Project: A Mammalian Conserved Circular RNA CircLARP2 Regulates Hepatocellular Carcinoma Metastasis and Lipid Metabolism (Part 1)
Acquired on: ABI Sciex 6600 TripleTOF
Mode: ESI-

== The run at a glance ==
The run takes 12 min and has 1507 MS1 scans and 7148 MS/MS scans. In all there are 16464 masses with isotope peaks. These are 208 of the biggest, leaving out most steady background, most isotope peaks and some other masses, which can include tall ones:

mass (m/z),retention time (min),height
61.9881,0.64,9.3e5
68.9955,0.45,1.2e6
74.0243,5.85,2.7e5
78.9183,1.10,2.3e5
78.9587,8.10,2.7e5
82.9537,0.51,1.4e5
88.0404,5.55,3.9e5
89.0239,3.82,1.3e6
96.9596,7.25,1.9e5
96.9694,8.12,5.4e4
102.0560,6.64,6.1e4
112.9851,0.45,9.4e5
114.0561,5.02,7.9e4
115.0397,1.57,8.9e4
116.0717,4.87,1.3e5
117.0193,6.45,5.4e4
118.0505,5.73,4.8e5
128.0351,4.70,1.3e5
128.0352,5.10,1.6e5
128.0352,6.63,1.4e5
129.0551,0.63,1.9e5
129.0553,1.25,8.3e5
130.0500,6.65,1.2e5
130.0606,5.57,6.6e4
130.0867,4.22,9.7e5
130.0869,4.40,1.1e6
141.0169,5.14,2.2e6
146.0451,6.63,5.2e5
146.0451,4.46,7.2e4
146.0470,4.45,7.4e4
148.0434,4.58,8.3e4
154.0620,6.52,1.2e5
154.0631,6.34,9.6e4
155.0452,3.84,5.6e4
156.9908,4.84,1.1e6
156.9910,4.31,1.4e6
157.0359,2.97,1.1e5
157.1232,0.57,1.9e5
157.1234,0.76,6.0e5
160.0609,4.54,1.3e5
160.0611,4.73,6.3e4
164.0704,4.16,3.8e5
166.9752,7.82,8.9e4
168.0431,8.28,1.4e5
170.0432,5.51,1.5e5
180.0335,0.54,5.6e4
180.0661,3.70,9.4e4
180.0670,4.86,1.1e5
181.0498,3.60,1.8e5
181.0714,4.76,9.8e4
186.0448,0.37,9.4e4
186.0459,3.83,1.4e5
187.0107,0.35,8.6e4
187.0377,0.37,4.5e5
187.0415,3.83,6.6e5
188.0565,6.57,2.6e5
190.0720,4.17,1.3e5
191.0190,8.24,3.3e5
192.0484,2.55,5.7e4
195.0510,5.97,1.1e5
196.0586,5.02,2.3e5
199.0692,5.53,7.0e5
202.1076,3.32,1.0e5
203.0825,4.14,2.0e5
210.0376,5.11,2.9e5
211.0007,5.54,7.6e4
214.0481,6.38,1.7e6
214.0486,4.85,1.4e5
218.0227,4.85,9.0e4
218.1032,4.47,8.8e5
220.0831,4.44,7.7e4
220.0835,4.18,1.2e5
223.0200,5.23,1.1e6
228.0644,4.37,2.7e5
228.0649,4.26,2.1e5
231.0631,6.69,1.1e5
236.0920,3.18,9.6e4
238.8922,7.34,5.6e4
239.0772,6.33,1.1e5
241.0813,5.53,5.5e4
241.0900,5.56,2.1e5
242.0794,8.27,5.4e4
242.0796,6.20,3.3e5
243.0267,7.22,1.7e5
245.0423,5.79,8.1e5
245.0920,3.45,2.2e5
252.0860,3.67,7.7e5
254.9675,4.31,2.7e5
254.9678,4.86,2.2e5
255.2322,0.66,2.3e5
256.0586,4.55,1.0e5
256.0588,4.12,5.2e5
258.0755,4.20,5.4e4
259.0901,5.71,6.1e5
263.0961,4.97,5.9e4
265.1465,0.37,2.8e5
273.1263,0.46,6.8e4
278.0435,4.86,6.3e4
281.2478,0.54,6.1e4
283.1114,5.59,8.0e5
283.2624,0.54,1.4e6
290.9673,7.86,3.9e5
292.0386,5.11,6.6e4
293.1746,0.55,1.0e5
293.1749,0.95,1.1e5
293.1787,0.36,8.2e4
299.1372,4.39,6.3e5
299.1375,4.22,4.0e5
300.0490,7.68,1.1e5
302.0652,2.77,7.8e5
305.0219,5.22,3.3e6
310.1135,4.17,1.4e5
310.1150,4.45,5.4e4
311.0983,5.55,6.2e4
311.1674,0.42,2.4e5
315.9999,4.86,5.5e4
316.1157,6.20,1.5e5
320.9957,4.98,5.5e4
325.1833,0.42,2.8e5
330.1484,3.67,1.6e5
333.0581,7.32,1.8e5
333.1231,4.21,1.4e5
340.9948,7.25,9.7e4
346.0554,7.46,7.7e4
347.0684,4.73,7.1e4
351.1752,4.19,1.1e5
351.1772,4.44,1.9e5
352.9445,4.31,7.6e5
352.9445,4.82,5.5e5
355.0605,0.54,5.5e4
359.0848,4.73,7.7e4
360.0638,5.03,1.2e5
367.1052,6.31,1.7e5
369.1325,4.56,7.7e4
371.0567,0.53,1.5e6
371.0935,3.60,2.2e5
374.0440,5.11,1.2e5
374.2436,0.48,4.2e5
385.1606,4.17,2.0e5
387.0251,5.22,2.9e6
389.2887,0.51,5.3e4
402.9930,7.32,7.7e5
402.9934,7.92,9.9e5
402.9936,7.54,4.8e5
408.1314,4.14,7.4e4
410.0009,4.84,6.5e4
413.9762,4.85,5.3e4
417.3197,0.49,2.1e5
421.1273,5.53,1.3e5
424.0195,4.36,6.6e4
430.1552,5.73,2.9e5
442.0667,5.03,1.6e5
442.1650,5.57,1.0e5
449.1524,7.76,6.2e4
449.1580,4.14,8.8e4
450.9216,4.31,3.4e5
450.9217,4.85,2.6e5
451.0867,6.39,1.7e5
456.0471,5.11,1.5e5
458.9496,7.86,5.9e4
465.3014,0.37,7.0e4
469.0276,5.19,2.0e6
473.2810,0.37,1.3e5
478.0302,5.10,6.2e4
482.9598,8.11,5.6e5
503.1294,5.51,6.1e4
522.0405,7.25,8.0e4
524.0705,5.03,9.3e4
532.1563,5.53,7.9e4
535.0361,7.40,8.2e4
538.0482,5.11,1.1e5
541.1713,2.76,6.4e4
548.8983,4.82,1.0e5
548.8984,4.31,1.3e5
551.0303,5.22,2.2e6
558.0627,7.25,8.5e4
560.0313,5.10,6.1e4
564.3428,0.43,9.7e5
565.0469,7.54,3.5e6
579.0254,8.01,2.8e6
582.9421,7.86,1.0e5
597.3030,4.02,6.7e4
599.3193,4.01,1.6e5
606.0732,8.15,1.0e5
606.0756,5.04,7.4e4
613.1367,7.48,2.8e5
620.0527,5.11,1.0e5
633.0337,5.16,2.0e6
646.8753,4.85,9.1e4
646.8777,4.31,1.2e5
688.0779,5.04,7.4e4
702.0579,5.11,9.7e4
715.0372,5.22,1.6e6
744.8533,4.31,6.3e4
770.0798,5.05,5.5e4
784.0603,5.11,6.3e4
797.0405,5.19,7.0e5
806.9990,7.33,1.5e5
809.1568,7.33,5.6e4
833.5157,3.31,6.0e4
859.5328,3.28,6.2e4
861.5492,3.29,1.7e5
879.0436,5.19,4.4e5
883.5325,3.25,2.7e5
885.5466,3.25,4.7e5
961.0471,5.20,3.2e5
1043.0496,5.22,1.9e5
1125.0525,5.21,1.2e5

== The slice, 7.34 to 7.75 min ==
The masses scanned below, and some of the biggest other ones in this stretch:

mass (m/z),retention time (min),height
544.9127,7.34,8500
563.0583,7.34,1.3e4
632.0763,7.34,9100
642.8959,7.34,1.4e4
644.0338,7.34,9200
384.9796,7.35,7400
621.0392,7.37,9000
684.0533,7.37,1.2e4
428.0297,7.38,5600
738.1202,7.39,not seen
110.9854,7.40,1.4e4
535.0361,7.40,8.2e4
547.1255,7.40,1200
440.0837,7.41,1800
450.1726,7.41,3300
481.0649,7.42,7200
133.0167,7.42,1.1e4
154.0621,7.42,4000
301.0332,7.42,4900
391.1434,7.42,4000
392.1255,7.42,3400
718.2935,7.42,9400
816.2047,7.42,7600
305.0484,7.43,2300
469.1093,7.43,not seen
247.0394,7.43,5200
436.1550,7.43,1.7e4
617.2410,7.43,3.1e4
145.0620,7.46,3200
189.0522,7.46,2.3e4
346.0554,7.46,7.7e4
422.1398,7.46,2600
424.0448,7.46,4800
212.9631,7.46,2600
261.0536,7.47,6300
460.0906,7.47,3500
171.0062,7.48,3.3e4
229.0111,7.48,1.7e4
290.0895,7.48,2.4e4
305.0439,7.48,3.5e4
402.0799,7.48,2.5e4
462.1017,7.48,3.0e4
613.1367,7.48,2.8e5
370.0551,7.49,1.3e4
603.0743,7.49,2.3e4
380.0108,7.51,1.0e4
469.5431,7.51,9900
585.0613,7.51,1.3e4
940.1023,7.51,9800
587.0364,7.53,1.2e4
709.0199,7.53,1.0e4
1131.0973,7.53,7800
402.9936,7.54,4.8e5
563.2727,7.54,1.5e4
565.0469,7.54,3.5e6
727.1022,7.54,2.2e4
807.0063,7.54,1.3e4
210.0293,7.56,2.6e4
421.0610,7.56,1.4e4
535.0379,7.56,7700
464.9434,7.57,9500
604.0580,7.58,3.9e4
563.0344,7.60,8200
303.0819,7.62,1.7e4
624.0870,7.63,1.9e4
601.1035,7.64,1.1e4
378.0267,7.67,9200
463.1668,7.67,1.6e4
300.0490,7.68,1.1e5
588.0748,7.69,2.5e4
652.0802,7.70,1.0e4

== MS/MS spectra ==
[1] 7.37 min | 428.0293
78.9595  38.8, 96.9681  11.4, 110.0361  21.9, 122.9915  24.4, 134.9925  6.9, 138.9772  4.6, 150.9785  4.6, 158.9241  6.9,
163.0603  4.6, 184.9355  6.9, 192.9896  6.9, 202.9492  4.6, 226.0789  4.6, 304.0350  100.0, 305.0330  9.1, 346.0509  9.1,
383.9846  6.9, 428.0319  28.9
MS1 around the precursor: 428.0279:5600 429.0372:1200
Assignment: Composition C11H16N3O11P2-; not identified further. A better scan would help confirm this.

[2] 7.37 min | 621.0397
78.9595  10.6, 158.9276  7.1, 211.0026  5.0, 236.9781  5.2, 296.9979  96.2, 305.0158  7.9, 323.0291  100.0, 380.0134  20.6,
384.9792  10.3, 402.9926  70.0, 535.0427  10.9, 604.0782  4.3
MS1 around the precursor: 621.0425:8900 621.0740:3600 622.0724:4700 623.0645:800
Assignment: Likely formula C17H24N2O19P2 ([M-H]-, ion C17H23N2O19P2-).
Chance of each structure for C17H24N2O19P2 [M-H]-:
- CC(=O)OC1C(O)C(OP(=O)(O)OP(=O)(O)OCC2OC(n3ccc(=O)[nH]c3=O)C(O)C2O)OC(C(=O)O)C1O (in silico) (11%)
- CC(=O)OC1C(C(=O)O)OC(OP(=O)(O)OP(=O)(O)OCC2OC(n3ccc(=O)[nH]c3=O)C(O)C2O)C(O)C1O (in silico) (5%)
- CC(=O)OC1C(OP(=O)(O)OP(=O)(O)OCC2OC(n3ccc(=O)[nH]c3=O)C(O)C2O)OC(C(=O)O)C(O)C1O (in silico) (3%)
- something else (81%)
Peak formulas, by exact mass:
- 78.9595 O3P-

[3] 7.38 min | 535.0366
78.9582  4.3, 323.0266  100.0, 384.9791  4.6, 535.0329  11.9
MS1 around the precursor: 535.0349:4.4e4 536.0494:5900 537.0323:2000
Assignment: Likely formula C14H22N2O16P2 ([M-H]-, ion C14H21N2O16P2-).
Peak formulas, by exact mass:
- 535.0329 C14H21N2O16P2- precursor
- 78.9582 O3P-

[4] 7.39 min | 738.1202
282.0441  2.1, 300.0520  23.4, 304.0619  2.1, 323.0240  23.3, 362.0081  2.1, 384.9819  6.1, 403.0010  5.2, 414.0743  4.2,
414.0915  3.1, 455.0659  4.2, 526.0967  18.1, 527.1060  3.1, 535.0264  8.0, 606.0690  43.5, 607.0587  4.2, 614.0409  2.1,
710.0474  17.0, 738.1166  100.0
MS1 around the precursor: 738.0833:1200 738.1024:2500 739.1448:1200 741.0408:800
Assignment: Ion formula probably C22H34N3O21P2-. A better scan would help confirm this.

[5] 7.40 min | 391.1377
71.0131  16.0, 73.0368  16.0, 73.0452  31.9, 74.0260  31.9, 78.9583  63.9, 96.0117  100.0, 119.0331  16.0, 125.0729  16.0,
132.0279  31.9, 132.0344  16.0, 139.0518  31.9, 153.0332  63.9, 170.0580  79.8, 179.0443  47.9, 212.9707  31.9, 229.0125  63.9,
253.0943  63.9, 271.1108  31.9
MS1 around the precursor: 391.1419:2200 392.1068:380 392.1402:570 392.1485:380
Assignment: Small ions: 74.0260 C2H4NO2-, 71.0131 C3H3O2-. Possible markers: 74.0260 (glycinate). Formula: undetermined. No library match.

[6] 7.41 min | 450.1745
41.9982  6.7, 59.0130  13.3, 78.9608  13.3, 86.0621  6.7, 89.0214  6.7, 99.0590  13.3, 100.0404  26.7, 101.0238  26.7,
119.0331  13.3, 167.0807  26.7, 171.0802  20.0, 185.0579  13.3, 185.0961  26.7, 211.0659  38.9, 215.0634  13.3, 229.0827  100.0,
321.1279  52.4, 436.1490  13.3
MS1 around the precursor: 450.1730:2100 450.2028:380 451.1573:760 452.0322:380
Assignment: Likely formula C17H29N3O11 ([M-H]-, ion C17H28N3O11-). A better scan would help confirm this.
Chance of each structure for C17H29N3O11 [M-H]-:
- CC(=O)NC1C(OC(C)C(N)C(=O)NC(CCC(=O)O)C(=O)O)OC(CO)C(O)C1O (in silico) (11%)
- something else (89%)
Peak formulas, by exact mass:
- 321.1279 C12H21N2O8-
- 229.0827 C9H13N2O5-
- 185.0961 C13H13O-
- 185.0579 C7H9N2O4-
- 167.0807 C8H11N2O2-
- 101.0238 C4H5O3-
- 100.0404 C4H6NO2-
- 86.0621 C4H8NO-
- 59.0130 C2H3O2-
- 41.9982 CNO-

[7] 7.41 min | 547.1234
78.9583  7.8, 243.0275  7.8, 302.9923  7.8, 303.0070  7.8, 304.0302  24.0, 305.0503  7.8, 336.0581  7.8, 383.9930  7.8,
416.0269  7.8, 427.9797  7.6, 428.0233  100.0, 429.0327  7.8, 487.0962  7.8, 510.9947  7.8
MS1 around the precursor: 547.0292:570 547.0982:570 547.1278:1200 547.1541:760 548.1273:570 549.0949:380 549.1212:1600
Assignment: Formula: undetermined. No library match. The spectrum may be mixed.

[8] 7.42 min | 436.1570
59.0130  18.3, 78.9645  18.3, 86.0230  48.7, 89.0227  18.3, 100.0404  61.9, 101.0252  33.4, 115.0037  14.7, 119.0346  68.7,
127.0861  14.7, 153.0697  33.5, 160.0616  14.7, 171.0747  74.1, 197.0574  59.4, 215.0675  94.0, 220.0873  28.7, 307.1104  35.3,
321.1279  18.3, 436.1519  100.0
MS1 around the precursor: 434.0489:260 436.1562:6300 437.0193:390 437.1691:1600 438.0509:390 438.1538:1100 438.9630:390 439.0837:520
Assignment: Likely formula C16H27N3O11 ([M-H]-, ion C16H26N3O11-).
Peak formulas, by exact mass:
- 436.1519 C16H26N3O11- precursor
- 321.1279 C12H21N2O8-
- 220.0873 C14H10N3-
- 215.0675 C8H11N2O5-
- 197.0574 C8H9N2O4-
- 160.0616 C6H10NO4-
- 153.0697 C12H9-
- 127.0861 C6H11N2O-
- 119.0346 C4H7O4-
- 115.0037 C4H3O4-
- 101.0252 C4H5O3-
- 100.0404 C4H6NO2-
- 86.0230 C3H4NO2-
- 59.0130 C2H3O2-

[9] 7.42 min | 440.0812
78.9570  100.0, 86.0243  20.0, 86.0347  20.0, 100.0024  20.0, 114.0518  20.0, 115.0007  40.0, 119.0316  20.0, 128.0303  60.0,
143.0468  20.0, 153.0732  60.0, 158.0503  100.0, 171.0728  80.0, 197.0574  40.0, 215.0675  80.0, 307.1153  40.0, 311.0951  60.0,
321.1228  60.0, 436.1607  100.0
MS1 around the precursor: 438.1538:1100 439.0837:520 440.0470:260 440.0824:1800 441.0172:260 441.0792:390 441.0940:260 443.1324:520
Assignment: Small ions: 100.0024 C3H2NO3-, 86.0243 C3H4NO2-. Formula: undetermined. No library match.

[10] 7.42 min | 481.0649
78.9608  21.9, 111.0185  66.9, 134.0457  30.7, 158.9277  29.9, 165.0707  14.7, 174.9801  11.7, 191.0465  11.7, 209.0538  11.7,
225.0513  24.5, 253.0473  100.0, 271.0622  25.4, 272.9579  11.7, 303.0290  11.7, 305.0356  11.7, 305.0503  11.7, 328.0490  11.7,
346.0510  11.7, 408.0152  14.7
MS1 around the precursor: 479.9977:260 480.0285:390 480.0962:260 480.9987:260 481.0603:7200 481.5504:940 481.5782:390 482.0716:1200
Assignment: Losses from the precursor: C6H8O6 to 305.0356. Small ions: 111.0185 C4H3N2O2-. Formula: undetermined. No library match.

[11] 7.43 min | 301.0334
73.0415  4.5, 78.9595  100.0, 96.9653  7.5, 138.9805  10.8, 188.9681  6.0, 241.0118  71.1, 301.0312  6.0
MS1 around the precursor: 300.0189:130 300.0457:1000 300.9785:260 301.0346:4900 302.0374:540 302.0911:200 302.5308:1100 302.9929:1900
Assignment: Ion formula probably C8H14O10P-.
Peak formulas, by exact mass:
- 301.0312 C8H14O10P- precursor
- 241.0118 C6H10O8P- (C2H4O2 lost)
- 138.9805 C2H4O5P-
- 78.9595 O3P-

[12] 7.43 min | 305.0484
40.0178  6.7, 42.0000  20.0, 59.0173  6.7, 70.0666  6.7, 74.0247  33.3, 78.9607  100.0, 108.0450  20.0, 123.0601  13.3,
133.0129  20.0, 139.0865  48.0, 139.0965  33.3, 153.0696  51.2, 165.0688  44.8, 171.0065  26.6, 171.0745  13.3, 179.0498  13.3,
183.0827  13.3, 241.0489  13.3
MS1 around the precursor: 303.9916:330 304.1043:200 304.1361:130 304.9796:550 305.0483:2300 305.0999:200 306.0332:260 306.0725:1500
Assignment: Small ions: 74.0247 C2H4NO2-, 70.0666 C4H8N-, 40.0178 C2H2N-. Possible markers: 74.0247 (glycinate). Formula: undetermined. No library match.

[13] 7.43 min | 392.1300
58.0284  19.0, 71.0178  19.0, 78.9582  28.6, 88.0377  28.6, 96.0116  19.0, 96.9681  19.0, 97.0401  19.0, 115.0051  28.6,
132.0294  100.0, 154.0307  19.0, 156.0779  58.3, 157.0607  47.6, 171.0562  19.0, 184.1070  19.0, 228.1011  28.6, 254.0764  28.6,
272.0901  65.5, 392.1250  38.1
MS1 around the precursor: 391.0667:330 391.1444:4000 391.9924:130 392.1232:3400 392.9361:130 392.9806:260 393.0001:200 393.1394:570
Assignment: Small ions: 58.0284 C2H4NO-. Formula: undetermined. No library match.

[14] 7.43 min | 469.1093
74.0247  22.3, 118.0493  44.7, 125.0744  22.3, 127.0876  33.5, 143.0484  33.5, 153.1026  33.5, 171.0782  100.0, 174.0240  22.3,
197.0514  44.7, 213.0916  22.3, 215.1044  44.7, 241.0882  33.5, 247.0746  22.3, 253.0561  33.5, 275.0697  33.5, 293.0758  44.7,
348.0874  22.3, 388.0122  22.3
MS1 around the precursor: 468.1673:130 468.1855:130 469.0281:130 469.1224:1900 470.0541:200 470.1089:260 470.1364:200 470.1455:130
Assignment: Losses from the precursor: C6H8O6 to 293.0758. Small ions: 118.0493 C4H8NO3-, 74.0247 C2H4NO2-. Possible markers: 74.0247 (glycinate). Formula: undetermined. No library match.

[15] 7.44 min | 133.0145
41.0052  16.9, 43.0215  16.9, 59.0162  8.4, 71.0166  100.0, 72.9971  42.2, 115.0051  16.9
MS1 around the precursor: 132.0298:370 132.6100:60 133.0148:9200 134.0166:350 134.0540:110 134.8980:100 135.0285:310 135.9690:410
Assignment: Composition C4H5O5-; not identified further. Much of the strong signal is not assigned to this ion.

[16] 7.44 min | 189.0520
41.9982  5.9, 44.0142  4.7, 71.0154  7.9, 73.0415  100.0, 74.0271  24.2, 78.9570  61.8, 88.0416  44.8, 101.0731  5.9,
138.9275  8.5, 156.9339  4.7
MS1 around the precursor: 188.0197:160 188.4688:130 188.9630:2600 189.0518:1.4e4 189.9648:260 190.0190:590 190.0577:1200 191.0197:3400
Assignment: Likely Glycyl-dl-aspartic acid, NCC(=O)NC(CC(=O)O)C(=O)O or a close isomer (C6H10N2O5, [M-H]-).
Peak formulas, by exact mass:
- 101.0731 C4H9N2O- (C2O4 lost)
- 88.0416 C3H6NO2-
- 73.0415 C2H5N2O-
- 71.0154 C3H3O2-
- 44.0142 CH2NO-
- 41.9982 CNO-

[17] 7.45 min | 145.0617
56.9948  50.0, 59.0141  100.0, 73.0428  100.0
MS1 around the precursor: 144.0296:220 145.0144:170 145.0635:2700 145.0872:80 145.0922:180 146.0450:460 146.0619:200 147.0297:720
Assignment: Likely formula C5H10N2O3 ([M-H]-, ion C5H9N2O3-). Much of the strong signal is not assigned to this ion.

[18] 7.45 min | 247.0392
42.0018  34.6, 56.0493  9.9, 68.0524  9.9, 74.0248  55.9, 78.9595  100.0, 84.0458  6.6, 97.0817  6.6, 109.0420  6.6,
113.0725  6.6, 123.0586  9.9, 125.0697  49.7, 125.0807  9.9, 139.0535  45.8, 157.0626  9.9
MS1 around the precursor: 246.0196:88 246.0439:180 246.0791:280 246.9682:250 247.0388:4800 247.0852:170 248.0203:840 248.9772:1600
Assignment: Likely formula C8H12N2O5S ([M-H]-, ion C8H11N2O5S-).

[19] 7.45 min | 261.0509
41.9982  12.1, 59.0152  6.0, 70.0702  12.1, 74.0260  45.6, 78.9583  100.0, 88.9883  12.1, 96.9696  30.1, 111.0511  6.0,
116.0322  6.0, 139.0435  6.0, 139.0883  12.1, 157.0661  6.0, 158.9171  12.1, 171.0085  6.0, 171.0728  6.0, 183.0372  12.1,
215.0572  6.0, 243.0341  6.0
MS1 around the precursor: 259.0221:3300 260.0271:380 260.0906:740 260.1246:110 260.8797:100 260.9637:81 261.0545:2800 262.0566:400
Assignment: Reads as inorganic or metal-containing ion. A better scan would help confirm this.

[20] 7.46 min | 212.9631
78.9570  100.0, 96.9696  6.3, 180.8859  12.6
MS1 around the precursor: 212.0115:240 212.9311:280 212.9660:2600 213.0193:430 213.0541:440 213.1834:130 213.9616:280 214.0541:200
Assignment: Reads as inorganic or metal-containing ion. A better scan would help confirm this.

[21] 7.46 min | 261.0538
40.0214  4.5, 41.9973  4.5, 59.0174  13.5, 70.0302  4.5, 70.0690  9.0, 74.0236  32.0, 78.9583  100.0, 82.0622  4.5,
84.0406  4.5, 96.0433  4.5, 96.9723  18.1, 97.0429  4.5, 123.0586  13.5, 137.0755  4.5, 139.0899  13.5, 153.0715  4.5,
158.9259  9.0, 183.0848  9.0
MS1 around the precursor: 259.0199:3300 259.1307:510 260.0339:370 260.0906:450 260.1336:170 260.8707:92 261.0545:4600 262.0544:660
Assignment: Reads as inorganic or metal-containing ion. A better scan would help confirm this.

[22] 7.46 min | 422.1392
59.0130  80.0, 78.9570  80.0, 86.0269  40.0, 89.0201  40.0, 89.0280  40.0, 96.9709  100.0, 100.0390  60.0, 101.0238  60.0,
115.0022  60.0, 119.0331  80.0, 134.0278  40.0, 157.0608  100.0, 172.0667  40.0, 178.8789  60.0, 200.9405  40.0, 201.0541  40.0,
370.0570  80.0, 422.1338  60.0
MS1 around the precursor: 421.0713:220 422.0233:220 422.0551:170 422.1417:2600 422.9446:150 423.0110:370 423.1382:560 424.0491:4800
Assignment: Small ions: 115.0022 C4H3O4-, 59.0130 C2H3O2-. Formula: undetermined. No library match.

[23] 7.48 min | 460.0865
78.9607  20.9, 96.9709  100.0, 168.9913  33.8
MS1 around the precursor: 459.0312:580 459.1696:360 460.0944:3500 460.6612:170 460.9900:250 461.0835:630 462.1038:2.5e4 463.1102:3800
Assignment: Ion formula probably C14H23NO14P-.
Peak formulas, by exact mass:
- 168.9913 C3H6O6P-
- 96.9709 H2O4P-
- 78.9607 O3P-

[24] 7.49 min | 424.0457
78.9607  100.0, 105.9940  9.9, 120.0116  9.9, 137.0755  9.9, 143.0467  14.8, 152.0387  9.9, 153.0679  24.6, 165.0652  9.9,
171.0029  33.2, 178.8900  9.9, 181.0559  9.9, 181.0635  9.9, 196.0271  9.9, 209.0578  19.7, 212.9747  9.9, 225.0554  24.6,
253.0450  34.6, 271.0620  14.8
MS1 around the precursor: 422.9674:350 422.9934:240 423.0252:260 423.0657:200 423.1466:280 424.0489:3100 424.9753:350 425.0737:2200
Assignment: Ion formula probably C11H16N5O9P2-. A better scan would help confirm this.
Chance of each structure for C11H17N5O9P2 [M-H]-:
- CNc1ncnc2c1ncn2C1CC(OP(=O)(O)O)C(COP(=O)(O)O)O1 (27%)
- Nc1ncnc2c1ncn2C1CC(COP(=O)(O)OP(=O)(O)O)C(O)C1O (6%)
- something else (67%)
Peak formulas, by exact mass:
- 271.0620 C9H12N4O4P-
- 78.9607 O3P-

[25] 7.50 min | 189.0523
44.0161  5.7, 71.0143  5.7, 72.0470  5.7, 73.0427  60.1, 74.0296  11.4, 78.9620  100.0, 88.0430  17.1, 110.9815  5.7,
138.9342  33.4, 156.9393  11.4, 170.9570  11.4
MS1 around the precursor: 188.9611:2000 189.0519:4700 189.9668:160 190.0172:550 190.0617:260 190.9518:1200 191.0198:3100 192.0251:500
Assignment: Composition C6H9N2O5-; not identified further. Much of the strong signal is not assigned to this ion.

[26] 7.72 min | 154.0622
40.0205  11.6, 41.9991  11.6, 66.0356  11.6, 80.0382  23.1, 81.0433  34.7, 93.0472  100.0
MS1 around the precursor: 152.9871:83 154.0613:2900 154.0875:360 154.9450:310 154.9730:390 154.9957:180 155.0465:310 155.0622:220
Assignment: Ion formula probably C6H8N3O2-. A better scan would help confirm this.
Peak formulas, by exact mass:
- 93.0472 C5H5N2- (CH3NO2 lost)
- 66.0356 C4H4N- (C2H4N2O2 lost)
- 41.9991 CNO-
- 40.0205 C2H2N-

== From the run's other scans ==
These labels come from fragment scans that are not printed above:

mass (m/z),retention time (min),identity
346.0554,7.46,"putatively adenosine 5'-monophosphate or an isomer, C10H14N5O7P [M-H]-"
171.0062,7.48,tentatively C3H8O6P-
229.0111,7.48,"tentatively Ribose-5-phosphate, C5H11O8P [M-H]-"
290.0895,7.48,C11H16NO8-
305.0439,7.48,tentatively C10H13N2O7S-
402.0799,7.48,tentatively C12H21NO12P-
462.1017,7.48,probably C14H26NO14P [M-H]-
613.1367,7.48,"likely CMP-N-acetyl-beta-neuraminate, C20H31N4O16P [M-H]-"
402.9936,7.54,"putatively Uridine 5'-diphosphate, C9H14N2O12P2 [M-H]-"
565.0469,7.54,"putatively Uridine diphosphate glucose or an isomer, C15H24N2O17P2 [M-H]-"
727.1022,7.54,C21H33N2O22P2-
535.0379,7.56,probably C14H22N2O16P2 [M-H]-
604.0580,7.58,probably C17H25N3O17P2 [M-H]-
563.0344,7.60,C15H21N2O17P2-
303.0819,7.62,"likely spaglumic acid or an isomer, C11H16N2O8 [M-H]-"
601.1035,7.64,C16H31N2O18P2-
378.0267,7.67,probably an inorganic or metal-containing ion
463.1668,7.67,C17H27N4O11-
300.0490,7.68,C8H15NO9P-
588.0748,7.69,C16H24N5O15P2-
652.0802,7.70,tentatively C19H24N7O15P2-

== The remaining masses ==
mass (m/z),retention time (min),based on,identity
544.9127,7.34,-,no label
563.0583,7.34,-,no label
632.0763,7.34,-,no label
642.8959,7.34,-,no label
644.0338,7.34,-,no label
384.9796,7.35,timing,probably an in-source fragment of the molecule that gives 621.0392 (C17H24N2O19P2)
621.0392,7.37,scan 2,probably C17H24N2O19P2 [M-H]-
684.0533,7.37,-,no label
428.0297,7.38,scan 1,probably C11H16N3O11P2-
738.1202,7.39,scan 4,"tentatively C22H34N3O21P2- (not in the survey scan, so doubtful)"
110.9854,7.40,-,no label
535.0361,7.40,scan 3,probably C14H22N2O16P2 [M-H]-
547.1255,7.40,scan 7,no label
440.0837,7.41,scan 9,no label
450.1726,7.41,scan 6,probably C17H29N3O11 [M-H]-
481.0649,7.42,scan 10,no label
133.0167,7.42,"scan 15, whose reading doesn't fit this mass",no label
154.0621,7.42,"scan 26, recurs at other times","tentatively C6H8N3O2- (perhaps background, or a peak's tail)"
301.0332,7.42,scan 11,tentatively C8H14O10P-
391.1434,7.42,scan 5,no label
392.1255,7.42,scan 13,no label
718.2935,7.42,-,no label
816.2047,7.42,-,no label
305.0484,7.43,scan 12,no label
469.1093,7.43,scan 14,no label
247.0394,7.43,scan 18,probably C8H12N2O5S [M-H]-
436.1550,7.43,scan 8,probably C16H27N3O11 [M-H]-
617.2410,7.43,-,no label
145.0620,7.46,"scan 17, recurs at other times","probably C5H10N2O3 [M-H]- (the spectrum may be mixed) (perhaps background, or a peak's tail)"
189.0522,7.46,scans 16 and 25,"likely Glycyl-dl-aspartic acid or an isomer, C6H10N2O5 [M-H]-"
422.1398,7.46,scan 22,no label
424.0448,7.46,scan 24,tentatively C11H16N5O9P2-
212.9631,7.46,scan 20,probably an inorganic or metal-containing ion
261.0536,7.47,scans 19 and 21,probably an inorganic or metal-containing ion
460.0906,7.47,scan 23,tentatively C14H23NO14P-
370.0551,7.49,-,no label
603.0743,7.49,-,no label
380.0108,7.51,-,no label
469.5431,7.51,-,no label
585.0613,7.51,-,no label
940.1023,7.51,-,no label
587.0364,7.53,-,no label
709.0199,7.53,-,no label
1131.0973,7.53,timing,probably [2M-H]- of the molecule that gives 565.0469 (putatively Uridine diphosphate glucose or an isomer)
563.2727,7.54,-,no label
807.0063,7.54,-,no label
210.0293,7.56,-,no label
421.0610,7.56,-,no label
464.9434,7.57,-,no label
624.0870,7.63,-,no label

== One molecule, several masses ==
- At 7.37 min, 2 masses probably come from one molecule, C17H24N2O19P2: 621.0392 [M-H]- and 384.9796 fragment.
- At 7.54 min, 2 masses probably come from one molecule, putatively Uridine diphosphate glucose or an isomer (C15H24N2O17P2): 565.0469 [M-H]- and 1131.0973 [2M-H]-.